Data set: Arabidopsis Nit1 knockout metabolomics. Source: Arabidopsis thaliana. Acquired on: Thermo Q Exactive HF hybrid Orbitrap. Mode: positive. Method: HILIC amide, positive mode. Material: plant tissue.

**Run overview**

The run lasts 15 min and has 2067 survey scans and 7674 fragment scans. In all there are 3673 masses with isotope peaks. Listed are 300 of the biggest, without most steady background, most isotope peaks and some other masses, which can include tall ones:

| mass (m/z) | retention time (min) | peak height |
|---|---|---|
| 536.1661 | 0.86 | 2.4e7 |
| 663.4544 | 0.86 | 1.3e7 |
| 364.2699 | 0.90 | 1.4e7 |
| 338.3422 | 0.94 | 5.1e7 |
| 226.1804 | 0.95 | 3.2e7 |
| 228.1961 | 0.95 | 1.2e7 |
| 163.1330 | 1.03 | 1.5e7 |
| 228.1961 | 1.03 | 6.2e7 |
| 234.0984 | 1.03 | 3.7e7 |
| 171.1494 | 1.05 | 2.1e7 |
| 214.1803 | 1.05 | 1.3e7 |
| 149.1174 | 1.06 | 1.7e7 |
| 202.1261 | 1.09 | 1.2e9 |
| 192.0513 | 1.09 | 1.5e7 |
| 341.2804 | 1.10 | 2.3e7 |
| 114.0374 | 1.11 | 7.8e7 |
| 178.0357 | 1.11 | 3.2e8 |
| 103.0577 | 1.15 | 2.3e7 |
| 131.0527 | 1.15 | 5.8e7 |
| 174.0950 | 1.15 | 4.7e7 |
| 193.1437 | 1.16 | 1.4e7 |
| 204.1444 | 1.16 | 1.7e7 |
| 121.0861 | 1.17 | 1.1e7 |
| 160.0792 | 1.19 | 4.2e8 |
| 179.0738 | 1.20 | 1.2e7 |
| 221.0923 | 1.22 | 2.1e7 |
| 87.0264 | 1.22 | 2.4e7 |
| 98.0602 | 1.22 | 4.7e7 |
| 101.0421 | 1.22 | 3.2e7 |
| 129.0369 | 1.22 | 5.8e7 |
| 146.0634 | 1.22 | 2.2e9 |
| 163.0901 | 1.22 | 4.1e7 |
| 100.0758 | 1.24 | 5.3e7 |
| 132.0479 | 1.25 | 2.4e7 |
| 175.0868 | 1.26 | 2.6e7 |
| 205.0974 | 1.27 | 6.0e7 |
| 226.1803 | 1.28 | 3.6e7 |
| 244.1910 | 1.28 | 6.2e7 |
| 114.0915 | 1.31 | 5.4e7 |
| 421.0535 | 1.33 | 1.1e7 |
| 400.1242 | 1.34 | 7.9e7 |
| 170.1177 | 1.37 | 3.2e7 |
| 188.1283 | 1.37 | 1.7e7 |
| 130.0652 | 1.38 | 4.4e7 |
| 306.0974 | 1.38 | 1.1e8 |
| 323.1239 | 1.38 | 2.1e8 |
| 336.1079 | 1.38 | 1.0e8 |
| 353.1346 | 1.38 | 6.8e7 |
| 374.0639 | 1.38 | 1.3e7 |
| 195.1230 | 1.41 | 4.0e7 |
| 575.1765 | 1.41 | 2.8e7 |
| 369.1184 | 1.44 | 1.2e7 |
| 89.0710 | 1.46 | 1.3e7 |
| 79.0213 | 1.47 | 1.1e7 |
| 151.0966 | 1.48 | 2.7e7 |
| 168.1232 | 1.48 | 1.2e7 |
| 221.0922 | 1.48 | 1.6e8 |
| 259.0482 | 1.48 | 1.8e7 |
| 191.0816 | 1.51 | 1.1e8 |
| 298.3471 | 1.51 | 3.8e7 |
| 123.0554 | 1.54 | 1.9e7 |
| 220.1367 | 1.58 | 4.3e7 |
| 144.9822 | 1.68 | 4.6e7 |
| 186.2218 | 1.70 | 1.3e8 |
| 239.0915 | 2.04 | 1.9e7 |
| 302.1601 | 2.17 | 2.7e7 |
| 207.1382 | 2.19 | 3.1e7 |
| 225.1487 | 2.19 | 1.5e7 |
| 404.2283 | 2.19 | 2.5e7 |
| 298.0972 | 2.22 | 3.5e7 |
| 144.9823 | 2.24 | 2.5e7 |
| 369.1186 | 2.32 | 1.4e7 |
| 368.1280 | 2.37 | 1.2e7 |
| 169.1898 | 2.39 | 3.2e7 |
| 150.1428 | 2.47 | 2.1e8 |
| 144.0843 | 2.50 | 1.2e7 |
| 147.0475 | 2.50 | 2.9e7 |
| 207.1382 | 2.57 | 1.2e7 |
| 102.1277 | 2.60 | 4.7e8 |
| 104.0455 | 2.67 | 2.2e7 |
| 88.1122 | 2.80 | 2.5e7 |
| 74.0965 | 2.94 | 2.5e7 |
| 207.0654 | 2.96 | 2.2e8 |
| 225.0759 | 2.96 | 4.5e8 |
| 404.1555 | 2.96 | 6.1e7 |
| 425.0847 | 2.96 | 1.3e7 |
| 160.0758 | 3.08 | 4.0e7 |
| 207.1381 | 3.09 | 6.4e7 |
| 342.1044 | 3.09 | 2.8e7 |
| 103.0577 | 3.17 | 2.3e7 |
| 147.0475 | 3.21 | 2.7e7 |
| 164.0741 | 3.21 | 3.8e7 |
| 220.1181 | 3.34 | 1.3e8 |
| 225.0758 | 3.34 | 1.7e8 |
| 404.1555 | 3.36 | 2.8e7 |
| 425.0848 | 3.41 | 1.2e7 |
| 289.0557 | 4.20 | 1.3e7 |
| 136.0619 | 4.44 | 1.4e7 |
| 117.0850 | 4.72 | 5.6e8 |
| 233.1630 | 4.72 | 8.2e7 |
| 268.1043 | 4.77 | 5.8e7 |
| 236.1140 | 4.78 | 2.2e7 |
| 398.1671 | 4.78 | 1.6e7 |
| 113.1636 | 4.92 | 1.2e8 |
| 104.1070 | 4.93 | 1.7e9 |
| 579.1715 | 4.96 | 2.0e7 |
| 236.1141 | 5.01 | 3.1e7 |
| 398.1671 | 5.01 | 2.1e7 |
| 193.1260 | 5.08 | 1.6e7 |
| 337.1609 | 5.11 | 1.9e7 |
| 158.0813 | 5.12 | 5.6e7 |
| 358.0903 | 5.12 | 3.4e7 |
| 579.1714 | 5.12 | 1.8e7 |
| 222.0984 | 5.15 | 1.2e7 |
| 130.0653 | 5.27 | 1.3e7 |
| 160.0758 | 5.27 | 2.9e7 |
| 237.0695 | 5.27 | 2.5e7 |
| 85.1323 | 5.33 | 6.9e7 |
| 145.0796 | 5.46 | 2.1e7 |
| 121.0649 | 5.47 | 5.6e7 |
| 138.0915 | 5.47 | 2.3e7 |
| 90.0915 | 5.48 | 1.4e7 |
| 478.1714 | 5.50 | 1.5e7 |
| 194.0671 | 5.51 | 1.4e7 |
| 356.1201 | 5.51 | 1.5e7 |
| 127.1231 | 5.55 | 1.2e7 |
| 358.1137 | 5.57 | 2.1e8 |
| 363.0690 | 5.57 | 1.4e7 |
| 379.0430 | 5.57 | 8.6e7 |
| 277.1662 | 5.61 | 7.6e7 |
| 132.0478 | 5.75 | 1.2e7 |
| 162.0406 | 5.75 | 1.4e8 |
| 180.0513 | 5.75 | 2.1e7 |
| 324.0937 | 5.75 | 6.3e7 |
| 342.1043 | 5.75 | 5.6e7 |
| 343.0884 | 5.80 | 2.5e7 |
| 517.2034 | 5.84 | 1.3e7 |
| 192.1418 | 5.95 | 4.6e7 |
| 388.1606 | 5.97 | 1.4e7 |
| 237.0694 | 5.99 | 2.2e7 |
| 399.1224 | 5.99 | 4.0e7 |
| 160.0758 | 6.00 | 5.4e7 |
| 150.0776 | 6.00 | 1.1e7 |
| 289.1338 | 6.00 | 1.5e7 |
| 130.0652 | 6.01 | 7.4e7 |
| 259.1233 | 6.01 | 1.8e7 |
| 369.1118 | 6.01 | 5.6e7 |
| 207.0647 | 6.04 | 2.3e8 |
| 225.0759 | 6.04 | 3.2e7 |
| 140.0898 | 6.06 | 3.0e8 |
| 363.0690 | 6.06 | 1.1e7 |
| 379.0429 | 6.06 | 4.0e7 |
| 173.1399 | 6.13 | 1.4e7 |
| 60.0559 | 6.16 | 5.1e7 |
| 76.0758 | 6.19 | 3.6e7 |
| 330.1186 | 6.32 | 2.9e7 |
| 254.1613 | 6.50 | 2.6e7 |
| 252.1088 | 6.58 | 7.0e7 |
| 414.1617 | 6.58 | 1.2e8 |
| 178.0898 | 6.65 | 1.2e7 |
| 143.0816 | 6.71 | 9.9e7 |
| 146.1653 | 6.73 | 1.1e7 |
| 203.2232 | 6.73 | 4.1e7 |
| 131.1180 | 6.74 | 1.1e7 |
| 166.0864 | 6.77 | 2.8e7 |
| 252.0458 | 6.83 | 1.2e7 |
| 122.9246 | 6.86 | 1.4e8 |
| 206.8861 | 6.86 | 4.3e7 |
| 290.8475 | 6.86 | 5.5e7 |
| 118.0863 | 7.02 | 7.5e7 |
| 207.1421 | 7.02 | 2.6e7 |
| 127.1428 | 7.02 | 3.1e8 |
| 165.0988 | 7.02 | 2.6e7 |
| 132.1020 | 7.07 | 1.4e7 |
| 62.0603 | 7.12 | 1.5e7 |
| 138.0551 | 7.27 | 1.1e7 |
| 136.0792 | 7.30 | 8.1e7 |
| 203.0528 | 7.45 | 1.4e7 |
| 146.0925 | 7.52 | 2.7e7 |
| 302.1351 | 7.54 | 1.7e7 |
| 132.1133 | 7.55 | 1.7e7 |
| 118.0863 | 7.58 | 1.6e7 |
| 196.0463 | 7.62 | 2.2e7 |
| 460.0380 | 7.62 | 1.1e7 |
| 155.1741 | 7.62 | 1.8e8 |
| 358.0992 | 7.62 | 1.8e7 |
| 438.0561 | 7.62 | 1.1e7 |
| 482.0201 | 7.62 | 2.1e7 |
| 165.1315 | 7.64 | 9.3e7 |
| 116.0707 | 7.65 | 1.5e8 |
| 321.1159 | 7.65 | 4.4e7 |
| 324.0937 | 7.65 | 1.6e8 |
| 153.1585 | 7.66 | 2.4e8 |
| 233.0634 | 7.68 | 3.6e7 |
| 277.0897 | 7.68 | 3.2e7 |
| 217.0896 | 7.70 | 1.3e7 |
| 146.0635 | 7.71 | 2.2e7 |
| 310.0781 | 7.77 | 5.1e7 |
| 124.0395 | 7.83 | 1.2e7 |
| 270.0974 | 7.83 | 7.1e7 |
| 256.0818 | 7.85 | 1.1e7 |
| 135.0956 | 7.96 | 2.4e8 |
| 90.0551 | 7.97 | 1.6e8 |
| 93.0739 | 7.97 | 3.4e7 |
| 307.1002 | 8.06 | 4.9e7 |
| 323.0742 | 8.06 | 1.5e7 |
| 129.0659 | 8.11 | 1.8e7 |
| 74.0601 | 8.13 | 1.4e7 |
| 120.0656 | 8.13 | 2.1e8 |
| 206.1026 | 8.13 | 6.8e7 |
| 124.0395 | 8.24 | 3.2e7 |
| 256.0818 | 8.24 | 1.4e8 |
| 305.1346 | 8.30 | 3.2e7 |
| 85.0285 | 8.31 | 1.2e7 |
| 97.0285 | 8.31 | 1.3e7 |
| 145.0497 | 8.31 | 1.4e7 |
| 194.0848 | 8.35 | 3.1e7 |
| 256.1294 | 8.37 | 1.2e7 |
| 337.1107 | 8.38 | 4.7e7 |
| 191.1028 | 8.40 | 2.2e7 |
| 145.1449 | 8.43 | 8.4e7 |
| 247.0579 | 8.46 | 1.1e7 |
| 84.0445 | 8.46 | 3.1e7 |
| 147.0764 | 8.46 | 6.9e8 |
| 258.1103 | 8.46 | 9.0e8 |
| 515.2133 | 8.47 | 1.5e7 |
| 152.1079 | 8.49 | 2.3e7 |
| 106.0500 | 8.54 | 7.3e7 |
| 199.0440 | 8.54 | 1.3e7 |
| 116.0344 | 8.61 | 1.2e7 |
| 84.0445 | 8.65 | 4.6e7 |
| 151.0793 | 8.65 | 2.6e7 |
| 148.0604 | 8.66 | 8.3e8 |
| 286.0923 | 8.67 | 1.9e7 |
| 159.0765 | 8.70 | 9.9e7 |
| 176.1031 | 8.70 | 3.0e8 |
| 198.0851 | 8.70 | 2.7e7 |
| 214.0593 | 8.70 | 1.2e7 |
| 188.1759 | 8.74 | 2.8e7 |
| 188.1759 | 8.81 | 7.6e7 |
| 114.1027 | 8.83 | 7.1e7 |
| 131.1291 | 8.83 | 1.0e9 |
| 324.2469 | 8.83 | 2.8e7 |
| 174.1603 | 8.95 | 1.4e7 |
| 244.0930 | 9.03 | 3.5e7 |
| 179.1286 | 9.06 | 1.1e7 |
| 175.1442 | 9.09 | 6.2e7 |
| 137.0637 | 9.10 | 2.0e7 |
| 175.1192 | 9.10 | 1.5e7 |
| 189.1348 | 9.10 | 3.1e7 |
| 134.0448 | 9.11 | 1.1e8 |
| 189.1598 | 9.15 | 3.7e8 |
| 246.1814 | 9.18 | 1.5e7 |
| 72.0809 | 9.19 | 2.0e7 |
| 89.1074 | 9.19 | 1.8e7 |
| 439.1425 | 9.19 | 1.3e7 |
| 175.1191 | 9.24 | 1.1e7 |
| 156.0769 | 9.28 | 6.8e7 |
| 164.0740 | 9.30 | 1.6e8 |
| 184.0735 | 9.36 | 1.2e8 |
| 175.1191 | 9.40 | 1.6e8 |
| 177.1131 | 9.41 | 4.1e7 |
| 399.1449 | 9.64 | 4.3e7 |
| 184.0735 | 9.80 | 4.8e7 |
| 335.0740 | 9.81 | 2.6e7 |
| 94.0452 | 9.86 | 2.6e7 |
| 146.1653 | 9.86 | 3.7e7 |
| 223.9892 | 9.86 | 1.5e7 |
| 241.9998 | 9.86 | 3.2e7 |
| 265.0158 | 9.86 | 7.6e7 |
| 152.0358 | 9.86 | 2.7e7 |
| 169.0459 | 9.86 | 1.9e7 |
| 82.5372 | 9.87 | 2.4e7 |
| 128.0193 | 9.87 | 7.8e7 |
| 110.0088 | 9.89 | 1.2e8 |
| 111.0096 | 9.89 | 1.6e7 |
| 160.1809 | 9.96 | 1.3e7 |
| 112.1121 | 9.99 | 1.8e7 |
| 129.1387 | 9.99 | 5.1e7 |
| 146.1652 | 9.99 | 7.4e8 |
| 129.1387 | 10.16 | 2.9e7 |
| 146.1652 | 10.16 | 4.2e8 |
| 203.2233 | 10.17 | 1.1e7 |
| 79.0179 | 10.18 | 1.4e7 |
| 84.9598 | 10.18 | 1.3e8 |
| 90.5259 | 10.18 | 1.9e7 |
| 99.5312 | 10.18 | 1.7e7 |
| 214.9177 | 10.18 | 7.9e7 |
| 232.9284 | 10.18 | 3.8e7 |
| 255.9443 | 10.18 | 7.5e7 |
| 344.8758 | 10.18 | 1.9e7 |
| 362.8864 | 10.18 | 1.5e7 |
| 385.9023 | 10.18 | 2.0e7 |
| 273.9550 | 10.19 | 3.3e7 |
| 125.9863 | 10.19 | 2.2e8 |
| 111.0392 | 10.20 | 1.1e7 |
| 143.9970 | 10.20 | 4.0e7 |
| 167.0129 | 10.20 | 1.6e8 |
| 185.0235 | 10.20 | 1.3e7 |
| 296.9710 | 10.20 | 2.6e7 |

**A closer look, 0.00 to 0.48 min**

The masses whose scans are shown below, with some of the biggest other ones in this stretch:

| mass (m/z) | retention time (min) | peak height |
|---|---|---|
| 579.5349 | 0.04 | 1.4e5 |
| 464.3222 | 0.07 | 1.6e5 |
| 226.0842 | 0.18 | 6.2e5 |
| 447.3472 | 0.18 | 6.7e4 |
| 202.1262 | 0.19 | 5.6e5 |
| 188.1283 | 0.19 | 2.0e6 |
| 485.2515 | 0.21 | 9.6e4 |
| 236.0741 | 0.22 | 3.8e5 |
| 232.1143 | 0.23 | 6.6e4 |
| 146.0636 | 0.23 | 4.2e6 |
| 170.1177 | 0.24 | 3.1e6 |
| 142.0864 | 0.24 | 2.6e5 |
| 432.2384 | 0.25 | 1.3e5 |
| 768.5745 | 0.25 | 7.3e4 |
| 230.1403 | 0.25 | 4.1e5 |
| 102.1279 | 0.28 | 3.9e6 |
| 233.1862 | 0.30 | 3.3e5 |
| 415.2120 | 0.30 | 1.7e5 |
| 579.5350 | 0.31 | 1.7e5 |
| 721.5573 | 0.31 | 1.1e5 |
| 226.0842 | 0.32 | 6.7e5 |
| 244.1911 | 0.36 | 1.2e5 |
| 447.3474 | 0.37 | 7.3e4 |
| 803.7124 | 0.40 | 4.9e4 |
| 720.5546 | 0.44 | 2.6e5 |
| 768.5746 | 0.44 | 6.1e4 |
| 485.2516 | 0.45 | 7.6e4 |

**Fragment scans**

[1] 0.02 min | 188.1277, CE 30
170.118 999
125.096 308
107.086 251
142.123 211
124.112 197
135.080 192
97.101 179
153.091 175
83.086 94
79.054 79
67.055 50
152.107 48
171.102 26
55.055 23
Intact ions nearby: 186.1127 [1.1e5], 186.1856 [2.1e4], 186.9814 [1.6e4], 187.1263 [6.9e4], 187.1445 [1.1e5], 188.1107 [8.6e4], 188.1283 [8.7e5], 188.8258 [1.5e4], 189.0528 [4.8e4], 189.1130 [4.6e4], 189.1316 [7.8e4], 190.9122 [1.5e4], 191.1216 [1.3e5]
Peaks explained: 170.118 C9H16NO2+, 142.123 C8H16NO+, 135.080 C9H11O+, 125.096 C8H13O+, 124.112 C8H14N+, 107.086 C8H11+. Ion C9H18NO3+, likely [M+H]+ of C9H17NO3; structure open. Class: Fatty Acyls.
Possible structures for C9H17NO3 [M+H]+ (probability):
  9-amino-9-oxononanoic acid, NC(=O)CCCCCCCC(=O)O (35%)
  8-amino-7-oxononanoic acid, CC(N)C(=O)CCCCCC(=O)O (7%)
  8-amino-2-methyl-8-oxooctanoic acid, CC(CCCCCC(N)=O)C(=O)O (5%)
  something else (53%)

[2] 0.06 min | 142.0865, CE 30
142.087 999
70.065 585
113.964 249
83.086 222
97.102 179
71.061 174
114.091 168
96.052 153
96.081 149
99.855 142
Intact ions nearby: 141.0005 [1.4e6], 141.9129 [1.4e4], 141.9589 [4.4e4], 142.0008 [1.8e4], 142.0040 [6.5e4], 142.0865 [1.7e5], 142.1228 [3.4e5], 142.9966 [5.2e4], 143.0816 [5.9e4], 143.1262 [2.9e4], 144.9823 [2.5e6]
Assigned ions: 114.091 C6H12NO+, 96.081 C6H10N+, 83.086 C6H11+, 70.065 C4H8N+. Composition C7H12NO2+; not identified further.
Possible structures for C7H13NO3 [M+H-H2O]+ (probability):
  1-(1-hydroxyethyl)pyrrolidine-2-carboxylic acid, CC(O)N1CCCC1C(=O)O (19%)
  something else (81%)

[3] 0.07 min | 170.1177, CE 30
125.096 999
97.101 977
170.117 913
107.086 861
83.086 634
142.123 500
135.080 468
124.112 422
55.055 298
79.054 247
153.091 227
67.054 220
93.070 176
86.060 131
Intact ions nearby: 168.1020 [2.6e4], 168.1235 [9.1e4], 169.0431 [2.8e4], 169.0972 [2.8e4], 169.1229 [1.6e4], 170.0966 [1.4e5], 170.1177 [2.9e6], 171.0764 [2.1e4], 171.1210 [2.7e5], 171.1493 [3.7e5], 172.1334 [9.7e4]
Assigned ions: 142.123 C8H16NO+, 135.080 C9H11O+, 125.096 C8H13O+, 107.086 C8H11+, 97.101 C7H13+, 83.086 C6H11+. Composition C9H16NO2+; not identified further.

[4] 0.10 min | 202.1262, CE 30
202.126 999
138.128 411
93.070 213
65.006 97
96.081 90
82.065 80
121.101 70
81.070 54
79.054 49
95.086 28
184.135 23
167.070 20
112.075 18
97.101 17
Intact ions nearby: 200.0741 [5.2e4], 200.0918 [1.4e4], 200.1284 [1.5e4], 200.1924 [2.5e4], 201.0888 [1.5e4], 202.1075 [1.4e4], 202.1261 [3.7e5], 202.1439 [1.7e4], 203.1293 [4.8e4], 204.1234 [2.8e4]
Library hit: 9-methanesulfinylnonanenitrile; C10H19NOS; [M+H]+; C(CCCCCC#N)CCS(C)=O. Compound class: Sulfoxides.

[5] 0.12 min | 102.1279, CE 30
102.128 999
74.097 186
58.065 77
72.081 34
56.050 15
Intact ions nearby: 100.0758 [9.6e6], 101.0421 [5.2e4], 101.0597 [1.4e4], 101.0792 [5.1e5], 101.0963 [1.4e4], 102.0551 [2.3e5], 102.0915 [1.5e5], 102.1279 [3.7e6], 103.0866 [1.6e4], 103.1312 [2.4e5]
Assigned product ions: 74.097 C4H12N+, 72.081 C4H10N+, 58.065 C3H8N+. Ion C6H16N+, likely [M+H]+ of C6H15N; structure open. Class: Organonitrogen compounds.
Possible structures for C6H15N [M+H]+ (probability):
  Triethylamine, CCN(CC)CC (45%)
  something else (55%)

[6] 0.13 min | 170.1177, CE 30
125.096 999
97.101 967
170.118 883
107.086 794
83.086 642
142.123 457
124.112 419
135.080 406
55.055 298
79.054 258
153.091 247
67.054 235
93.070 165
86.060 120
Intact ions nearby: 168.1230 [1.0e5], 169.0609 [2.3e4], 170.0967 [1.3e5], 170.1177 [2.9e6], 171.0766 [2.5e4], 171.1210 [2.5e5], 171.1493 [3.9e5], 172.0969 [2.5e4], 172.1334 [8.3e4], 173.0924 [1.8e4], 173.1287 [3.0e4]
Assigned ions: 125.096 C8H13O+, 107.086 C8H11+, 97.101 C7H13+. Composition C9H16NO2+; not identified further.

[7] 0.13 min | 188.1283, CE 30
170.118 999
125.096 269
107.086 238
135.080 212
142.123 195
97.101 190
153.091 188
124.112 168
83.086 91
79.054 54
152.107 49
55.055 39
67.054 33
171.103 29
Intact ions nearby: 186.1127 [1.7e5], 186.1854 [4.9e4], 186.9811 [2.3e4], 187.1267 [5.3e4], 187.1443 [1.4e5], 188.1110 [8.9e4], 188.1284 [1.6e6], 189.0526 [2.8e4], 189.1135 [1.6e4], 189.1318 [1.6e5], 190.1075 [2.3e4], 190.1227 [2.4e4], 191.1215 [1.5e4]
Ion C9H18NO3+, likely [M+H]+ of C9H17NO3; structure open. Class: Fatty Acyls.
Possible structures for C9H17NO3 [M+H]+ (probability):
  9-amino-9-oxononanoic acid, NC(=O)CCCCCCCC(=O)O (35%)
  8-amino-7-oxononanoic acid, CC(N)C(=O)CCCCCC(=O)O (7%)
  8-amino-2-methyl-8-oxooctanoic acid, CC(CCCCCC(N)=O)C(=O)O (5%)
  something else (53%)

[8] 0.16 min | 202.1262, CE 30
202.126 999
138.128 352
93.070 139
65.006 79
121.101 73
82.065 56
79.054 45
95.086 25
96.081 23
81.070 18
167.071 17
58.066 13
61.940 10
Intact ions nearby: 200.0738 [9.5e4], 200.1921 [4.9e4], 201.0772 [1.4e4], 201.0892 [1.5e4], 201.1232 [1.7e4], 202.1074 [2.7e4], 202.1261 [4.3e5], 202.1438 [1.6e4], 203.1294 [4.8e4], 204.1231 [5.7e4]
Fragments: 138.128 C9H16N+, 93.070 C7H9+. [M+H]+ of 9-methanesulfinylnonanenitrile (C10H19NOS); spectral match. CS(=O)CCCCCCCCC#N. Belongs to Sulfoxides.

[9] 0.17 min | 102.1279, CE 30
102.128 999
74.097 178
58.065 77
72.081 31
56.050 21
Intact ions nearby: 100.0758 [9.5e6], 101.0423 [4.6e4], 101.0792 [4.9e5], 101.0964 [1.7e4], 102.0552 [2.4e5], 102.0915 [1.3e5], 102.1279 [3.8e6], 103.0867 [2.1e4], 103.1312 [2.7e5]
Assigned ions: 74.097 C4H12N+, 72.081 C4H10N+, 58.065 C3H8N+. Ion C6H16N+, likely [M+H]+ of C6H15N; structure open. Class: Organonitrogen compounds.
Possible structures for C6H15N [M+H]+ (probability):
  Triethylamine, CCN(CC)CC (45%)
  something else (55%)

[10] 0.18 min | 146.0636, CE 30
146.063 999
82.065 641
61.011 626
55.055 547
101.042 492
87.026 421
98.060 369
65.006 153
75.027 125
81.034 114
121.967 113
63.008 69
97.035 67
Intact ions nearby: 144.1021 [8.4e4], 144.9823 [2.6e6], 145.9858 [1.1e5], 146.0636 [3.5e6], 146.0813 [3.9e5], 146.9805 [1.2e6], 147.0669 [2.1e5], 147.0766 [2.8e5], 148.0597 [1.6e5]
Assigned product ions: 101.042 C5H9S+, 98.060 C5H8NO+, 87.026 C4H7S+, 82.065 C5H8N+, 61.011 C2H5S+, 55.055 C4H7+. Composition C6H12NOS+; not identified further. Class: Sulfoxides.

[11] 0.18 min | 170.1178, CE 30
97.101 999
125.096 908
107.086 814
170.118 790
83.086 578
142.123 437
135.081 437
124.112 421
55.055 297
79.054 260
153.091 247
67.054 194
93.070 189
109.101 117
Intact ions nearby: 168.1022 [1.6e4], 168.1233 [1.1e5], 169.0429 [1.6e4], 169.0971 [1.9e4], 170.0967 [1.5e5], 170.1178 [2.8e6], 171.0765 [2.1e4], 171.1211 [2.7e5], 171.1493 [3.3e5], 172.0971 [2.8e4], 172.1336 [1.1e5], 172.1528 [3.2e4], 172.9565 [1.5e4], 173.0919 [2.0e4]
Assigned ions: 142.123 C8H16NO+, 135.081 C9H11O+, 125.096 C8H13O+, 107.086 C8H11+, 97.101 C7H13+, 83.086 C6H11+. Composition C9H16NO2+; not identified further.

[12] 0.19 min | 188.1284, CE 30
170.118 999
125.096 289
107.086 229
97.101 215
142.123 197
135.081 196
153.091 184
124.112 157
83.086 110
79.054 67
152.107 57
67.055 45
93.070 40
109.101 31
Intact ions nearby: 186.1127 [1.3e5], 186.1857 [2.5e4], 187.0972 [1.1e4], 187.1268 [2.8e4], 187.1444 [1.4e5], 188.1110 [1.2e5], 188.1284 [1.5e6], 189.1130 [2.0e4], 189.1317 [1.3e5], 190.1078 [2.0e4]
Fragments: 170.118 C9H16NO2+, 125.096 C8H13O+, 107.086 C8H11+. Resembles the [M+H]+ spectrum of Azelaic acid (O=C(O)CCCCCCCC(=O)O, m/z 189.1121); the precursor differs by +HN -O. Formula C9H17NO3, [M+H]+. Suggests O replaced by NH (such as acid to amide). The scaffold is a hypothesis.

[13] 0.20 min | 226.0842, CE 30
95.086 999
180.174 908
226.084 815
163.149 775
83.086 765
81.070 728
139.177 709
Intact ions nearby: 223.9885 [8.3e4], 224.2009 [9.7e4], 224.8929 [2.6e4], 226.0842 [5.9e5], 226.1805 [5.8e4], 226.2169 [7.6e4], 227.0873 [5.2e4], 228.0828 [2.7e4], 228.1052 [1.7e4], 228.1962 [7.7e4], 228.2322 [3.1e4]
Ion C9H17KNO3+, likely [M+K]+ of C9H17NO3; structure open. Class: Fatty Acyls. This ion alone may not settle the call.

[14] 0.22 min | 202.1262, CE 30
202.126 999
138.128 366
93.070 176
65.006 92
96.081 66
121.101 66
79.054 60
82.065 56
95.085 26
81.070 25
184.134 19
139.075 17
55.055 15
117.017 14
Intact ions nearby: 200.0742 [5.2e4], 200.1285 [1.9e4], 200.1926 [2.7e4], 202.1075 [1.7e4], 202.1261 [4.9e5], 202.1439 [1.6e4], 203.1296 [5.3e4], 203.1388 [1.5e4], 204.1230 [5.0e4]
Assigned ions: 138.128 C9H16N+, 93.070 C7H9+. [M+H]+, C10H19NOS, CS(=O)CCCCCCCCC#N, 9-methanesulfinylnonanenitrile [level 2] Regioisomers cannot be ruled out by MS2. Belongs to Organosulfur compounds / Sulfoxides.

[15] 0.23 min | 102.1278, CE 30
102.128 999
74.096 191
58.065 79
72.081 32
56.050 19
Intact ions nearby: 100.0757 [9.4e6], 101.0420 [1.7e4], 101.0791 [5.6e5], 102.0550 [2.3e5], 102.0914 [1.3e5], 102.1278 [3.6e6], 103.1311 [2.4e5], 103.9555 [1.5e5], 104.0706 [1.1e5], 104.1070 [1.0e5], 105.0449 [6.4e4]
Assigned ions: 74.096 C4H12N+, 72.081 C4H10N+, 58.065 C3H8N+. Ion C6H16N+, likely [M+H]+ of C6H15N; structure open. Class: Organonitrogen compounds.
Possible structures for C6H15N [M+H]+ (probability):
  Triethylamine, CCN(CC)CC (45%)
  something else (55%)

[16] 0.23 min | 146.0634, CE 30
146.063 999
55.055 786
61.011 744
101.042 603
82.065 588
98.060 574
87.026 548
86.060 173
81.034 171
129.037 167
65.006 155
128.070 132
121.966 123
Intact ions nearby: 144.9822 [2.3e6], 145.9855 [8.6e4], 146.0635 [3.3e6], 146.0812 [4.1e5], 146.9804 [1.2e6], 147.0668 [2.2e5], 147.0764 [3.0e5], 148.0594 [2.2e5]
Peaks explained: 101.042 C5H9S+, 61.011 C2H5S+, 55.055 C4H7+. Composition C6H12NOS+; not identified further. Class: Sulfoxides.

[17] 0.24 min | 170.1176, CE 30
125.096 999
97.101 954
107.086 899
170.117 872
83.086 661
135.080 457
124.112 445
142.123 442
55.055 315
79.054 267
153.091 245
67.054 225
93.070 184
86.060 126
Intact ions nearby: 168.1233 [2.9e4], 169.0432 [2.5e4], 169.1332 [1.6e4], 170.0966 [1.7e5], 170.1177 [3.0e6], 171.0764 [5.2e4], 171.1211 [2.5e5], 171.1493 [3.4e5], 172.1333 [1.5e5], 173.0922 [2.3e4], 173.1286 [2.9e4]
Peaks explained: 125.096 C8H13O+, 107.086 C8H11+, 97.101 C7H13+, 83.086 C6H11+. Composition C9H16NO2+; not identified further.

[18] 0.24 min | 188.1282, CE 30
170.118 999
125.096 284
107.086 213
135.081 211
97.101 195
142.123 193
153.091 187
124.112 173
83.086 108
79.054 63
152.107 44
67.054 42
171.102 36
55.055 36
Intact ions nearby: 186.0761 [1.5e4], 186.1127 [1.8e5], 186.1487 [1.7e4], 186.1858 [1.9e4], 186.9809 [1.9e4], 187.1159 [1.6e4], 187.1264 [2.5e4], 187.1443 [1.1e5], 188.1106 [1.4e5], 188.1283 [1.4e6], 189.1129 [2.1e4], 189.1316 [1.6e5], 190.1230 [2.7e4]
Assigned product ions: 170.118 C9H16NO2+, 142.123 C8H16NO+, 135.081 C9H11O+, 125.096 C8H13O+, 107.086 C8H11+, 97.101 C7H13+. Level 3: related to the [M+H]+ ion of Azelaic acid, O=C(O)CCCCCCCC(=O)O, with +HN -O (-0.9840 Da). That gives C9H17NO3 ([M+H]+). The scaffold is a hypothesis.

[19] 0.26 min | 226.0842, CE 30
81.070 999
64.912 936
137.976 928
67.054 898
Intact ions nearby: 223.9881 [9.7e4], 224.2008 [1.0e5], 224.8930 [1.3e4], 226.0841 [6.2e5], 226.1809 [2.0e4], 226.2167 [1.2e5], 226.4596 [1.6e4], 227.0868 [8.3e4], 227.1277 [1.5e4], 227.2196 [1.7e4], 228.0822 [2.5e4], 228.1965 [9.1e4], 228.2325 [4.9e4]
Ion C9H17KNO3+, likely [M+K]+ of C9H17NO3; structure open. Class: Fatty Acyls. This ion alone may not settle the call.

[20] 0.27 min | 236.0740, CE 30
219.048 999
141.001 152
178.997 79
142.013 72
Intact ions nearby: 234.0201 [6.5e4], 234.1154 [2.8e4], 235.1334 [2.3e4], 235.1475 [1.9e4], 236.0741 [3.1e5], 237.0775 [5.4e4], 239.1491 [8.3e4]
Composition C12H14NO2S+; not identified further.

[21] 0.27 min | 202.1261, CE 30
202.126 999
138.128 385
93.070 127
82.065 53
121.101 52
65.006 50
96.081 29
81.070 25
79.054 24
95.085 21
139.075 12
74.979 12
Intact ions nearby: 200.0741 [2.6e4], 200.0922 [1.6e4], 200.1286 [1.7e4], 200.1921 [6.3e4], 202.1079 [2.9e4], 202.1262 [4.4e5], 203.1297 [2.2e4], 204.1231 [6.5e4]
Fragments: 138.128 C9H16N+, 93.070 C7H9+. [M+H]+, C10H19NOS, CS(=O)CCCCCCCCC#N, 9-methanesulfinylnonanenitrile [level 2]. Compound class: Organosulfur compounds / Sulfoxides.

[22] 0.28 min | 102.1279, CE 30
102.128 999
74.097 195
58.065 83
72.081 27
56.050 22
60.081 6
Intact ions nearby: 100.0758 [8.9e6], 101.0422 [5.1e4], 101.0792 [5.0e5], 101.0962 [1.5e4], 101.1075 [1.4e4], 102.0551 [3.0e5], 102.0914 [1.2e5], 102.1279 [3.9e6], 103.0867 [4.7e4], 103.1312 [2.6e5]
Fragments: 74.097 C4H12N+, 72.081 C4H10N+, 58.065 C3H8N+. Ion C6H16N+, likely [M+H]+ of C6H15N; structure open. Class: Organonitrogen compounds.
Possible structures for C6H15N [M+H]+ (probability):
  Triethylamine, CCN(CC)CC (45%)
  something else (55%)

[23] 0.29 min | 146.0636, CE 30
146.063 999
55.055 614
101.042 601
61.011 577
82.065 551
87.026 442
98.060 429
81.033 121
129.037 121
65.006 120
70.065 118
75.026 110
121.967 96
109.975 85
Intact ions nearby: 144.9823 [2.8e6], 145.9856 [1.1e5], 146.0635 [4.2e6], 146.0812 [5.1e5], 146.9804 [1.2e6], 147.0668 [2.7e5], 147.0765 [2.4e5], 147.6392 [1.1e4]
Assigned ions: 101.042 C5H9S+, 82.065 C5H8N+, 61.011 C2H5S+, 55.055 C4H7+. Composition C6H12NOS+; not identified further. Class: Sulfoxides.

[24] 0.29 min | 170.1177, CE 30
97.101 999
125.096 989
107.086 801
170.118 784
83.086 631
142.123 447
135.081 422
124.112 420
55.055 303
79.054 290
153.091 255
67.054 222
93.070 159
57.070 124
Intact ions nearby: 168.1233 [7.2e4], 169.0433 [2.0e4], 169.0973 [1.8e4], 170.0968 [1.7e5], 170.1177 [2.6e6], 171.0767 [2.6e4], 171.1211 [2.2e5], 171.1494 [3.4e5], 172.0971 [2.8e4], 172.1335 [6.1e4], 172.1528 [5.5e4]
Fragments: 125.096 C8H13O+, 107.086 C8H11+, 97.101 C7H13+, 83.086 C6H11+. Composition C9H16NO2+; not identified further.

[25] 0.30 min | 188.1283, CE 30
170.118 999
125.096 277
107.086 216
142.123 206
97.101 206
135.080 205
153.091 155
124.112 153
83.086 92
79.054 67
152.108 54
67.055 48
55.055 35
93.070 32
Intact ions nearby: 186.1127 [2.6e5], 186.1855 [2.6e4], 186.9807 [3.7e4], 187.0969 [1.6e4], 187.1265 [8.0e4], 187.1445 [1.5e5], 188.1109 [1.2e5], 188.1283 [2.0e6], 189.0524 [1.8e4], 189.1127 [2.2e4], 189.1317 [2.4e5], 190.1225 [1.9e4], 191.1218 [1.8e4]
Assigned ions: 170.118 C9H16NO2+, 125.096 C8H13O+, 107.086 C8H11+. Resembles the [M+H]+ spectrum of Azelaic acid (O=C(O)CCCCCCCC(=O)O, m/z 189.1121); the precursor differs by +HN -O. That gives C9H17NO3 ([M+H]+). The scaffold is a hypothesis.

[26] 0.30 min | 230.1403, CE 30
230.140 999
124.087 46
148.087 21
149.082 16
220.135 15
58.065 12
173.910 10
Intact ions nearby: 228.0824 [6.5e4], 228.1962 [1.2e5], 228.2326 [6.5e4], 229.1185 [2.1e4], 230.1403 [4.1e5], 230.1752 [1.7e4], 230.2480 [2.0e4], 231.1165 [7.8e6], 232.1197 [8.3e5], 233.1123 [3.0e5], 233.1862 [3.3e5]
Fragments: 149.082 C7H9N4+, 148.087 C8H10N3+, 124.087 C6H10N3+. Ion formula probably C12H16N5+.

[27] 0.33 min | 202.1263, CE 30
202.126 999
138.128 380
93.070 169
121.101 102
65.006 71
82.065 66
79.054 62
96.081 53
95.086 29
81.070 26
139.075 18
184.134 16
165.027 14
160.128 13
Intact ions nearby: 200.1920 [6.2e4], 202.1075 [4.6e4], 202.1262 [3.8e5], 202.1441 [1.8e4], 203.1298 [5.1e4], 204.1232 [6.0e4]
Fragment formulas: 138.128 C9H16N+, 121.101 C9H13+, 93.070 C7H9+, 65.006 CH5OS+. 9-methanesulfinylnonanenitrile, C[S+]([O-])CCCCCCCCC#N or a close isomer (C10H19NOS, [M+H]+). Class: Sulfoxides.
Possible structures for C10H19NOS [M+H]+ (probability):
  9-methanesulfinylnonanenitrile, C[S+]([O-])CCCCCCCCC#N (47%)
  something else (53%)

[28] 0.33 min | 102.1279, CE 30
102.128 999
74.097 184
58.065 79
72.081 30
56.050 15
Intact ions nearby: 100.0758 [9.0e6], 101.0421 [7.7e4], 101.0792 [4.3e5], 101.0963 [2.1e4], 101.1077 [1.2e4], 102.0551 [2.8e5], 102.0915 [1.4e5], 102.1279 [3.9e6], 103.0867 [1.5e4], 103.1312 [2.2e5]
Assigned product ions: 74.097 C4H12N+, 72.081 C4H10N+, 58.065 C3H8N+. Ion C6H16N+, likely [M+H]+ of C6H15N; structure open. Class: Organonitrogen compounds.
Possible structures for C6H15N [M+H]+ (probability):
  Triethylamine, CCN(CC)CC (45%)
  something else (55%)

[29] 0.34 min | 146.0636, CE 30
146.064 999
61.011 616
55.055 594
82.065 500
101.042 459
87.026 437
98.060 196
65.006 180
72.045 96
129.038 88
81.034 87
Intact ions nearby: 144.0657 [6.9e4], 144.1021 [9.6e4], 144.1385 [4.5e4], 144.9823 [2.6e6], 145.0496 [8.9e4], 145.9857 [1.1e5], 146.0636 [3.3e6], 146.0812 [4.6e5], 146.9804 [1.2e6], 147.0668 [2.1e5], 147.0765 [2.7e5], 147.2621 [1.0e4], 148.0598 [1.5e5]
Assigned ions: 101.042 C5H9S+, 98.060 C5H8NO+, 87.026 C4H7S+, 82.065 C5H8N+, 61.011 C2H5S+, 55.055 C4H7+. Composition C6H12NOS+; not identified further. Class: Sulfoxides.

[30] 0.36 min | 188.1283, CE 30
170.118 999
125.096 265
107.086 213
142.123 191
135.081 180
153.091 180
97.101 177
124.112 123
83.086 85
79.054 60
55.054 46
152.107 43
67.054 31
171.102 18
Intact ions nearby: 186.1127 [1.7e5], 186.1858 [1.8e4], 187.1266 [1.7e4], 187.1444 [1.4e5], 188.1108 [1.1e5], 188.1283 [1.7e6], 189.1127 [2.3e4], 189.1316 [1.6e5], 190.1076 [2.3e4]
Fragment formulas: 170.118 C9H16NO2+, 125.096 C8H13O+, 107.086 C8H11+. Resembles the [M+H]+ spectrum of Azelaic acid (O=C(O)CCCCCCCC(=O)O, m/z 189.1121); the precursor differs by +HN -O. So [M+H]+ of C9H17NO3. Reads as O replaced by NH (such as acid to amide). The formula is firmer than the structure.

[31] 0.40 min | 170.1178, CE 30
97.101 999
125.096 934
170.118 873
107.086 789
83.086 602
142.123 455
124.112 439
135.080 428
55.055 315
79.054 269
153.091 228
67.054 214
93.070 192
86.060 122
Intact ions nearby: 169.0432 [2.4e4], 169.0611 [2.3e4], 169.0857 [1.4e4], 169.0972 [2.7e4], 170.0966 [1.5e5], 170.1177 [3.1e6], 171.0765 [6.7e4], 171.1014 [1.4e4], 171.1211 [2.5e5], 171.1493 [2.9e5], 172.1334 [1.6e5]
Fragment formulas: 125.096 C8H13O+, 107.086 C8H11+, 97.101 C7H13+. Composition C9H16NO2+; not identified further.

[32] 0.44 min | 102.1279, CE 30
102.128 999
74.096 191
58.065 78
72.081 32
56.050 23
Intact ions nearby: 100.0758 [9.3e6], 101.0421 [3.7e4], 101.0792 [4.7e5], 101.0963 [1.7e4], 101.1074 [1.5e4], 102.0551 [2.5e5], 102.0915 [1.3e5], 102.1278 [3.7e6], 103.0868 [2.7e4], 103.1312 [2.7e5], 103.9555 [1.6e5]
Peaks explained: 74.096 C4H12N+, 72.081 C4H10N+, 58.065 C3H8N+. Ion C6H16N+, likely [M+H]+ of C6H15N; structure open. Class: Organonitrogen compounds.
Possible structures for C6H15N [M+H]+ (probability):
  Triethylamine, CCN(CC)CC (45%)
  something else (55%)

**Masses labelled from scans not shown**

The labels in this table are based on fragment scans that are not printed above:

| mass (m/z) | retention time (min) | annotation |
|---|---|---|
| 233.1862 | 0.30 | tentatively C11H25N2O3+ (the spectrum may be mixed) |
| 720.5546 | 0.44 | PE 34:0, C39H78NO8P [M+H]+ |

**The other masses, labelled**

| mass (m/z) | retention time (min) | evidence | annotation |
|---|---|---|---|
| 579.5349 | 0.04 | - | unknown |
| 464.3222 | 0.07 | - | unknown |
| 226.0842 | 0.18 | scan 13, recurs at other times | probably C9H17NO3 [M+K]+ (perhaps background, or a peak's tail) |
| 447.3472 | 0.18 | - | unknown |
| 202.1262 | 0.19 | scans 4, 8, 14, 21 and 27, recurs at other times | putatively 9-methanesulfinylnonanenitrile, C10H19NOS [M+H]+ (perhaps background, or a peak's tail) |
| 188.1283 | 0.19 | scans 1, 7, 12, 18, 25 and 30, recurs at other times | probably C9H17NO3 [M+H]+ (perhaps background, or a peak's tail) |
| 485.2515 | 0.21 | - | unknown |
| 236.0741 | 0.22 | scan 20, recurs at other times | C12H14NO2S+ (perhaps background, or a peak's tail) |
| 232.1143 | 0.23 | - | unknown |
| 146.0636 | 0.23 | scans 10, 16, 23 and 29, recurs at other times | C6H12NOS+ (perhaps background, or a peak's tail) |
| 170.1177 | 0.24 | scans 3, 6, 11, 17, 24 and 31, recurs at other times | C9H16NO2+ (perhaps background, or a peak's tail) |
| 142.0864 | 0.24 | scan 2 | C7H12NO2+ |
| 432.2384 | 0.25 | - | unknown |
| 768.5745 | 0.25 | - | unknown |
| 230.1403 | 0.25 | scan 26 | tentatively C12H16N5+ |
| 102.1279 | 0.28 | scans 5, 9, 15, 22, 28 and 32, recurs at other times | probably C6H15N [M+H]+ (perhaps background, or a peak's tail) |
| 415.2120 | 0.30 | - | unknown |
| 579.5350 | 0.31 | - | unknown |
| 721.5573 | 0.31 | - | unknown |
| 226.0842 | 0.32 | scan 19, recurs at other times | probably C9H17NO3 [M+K]+ (perhaps background, or a peak's tail) |
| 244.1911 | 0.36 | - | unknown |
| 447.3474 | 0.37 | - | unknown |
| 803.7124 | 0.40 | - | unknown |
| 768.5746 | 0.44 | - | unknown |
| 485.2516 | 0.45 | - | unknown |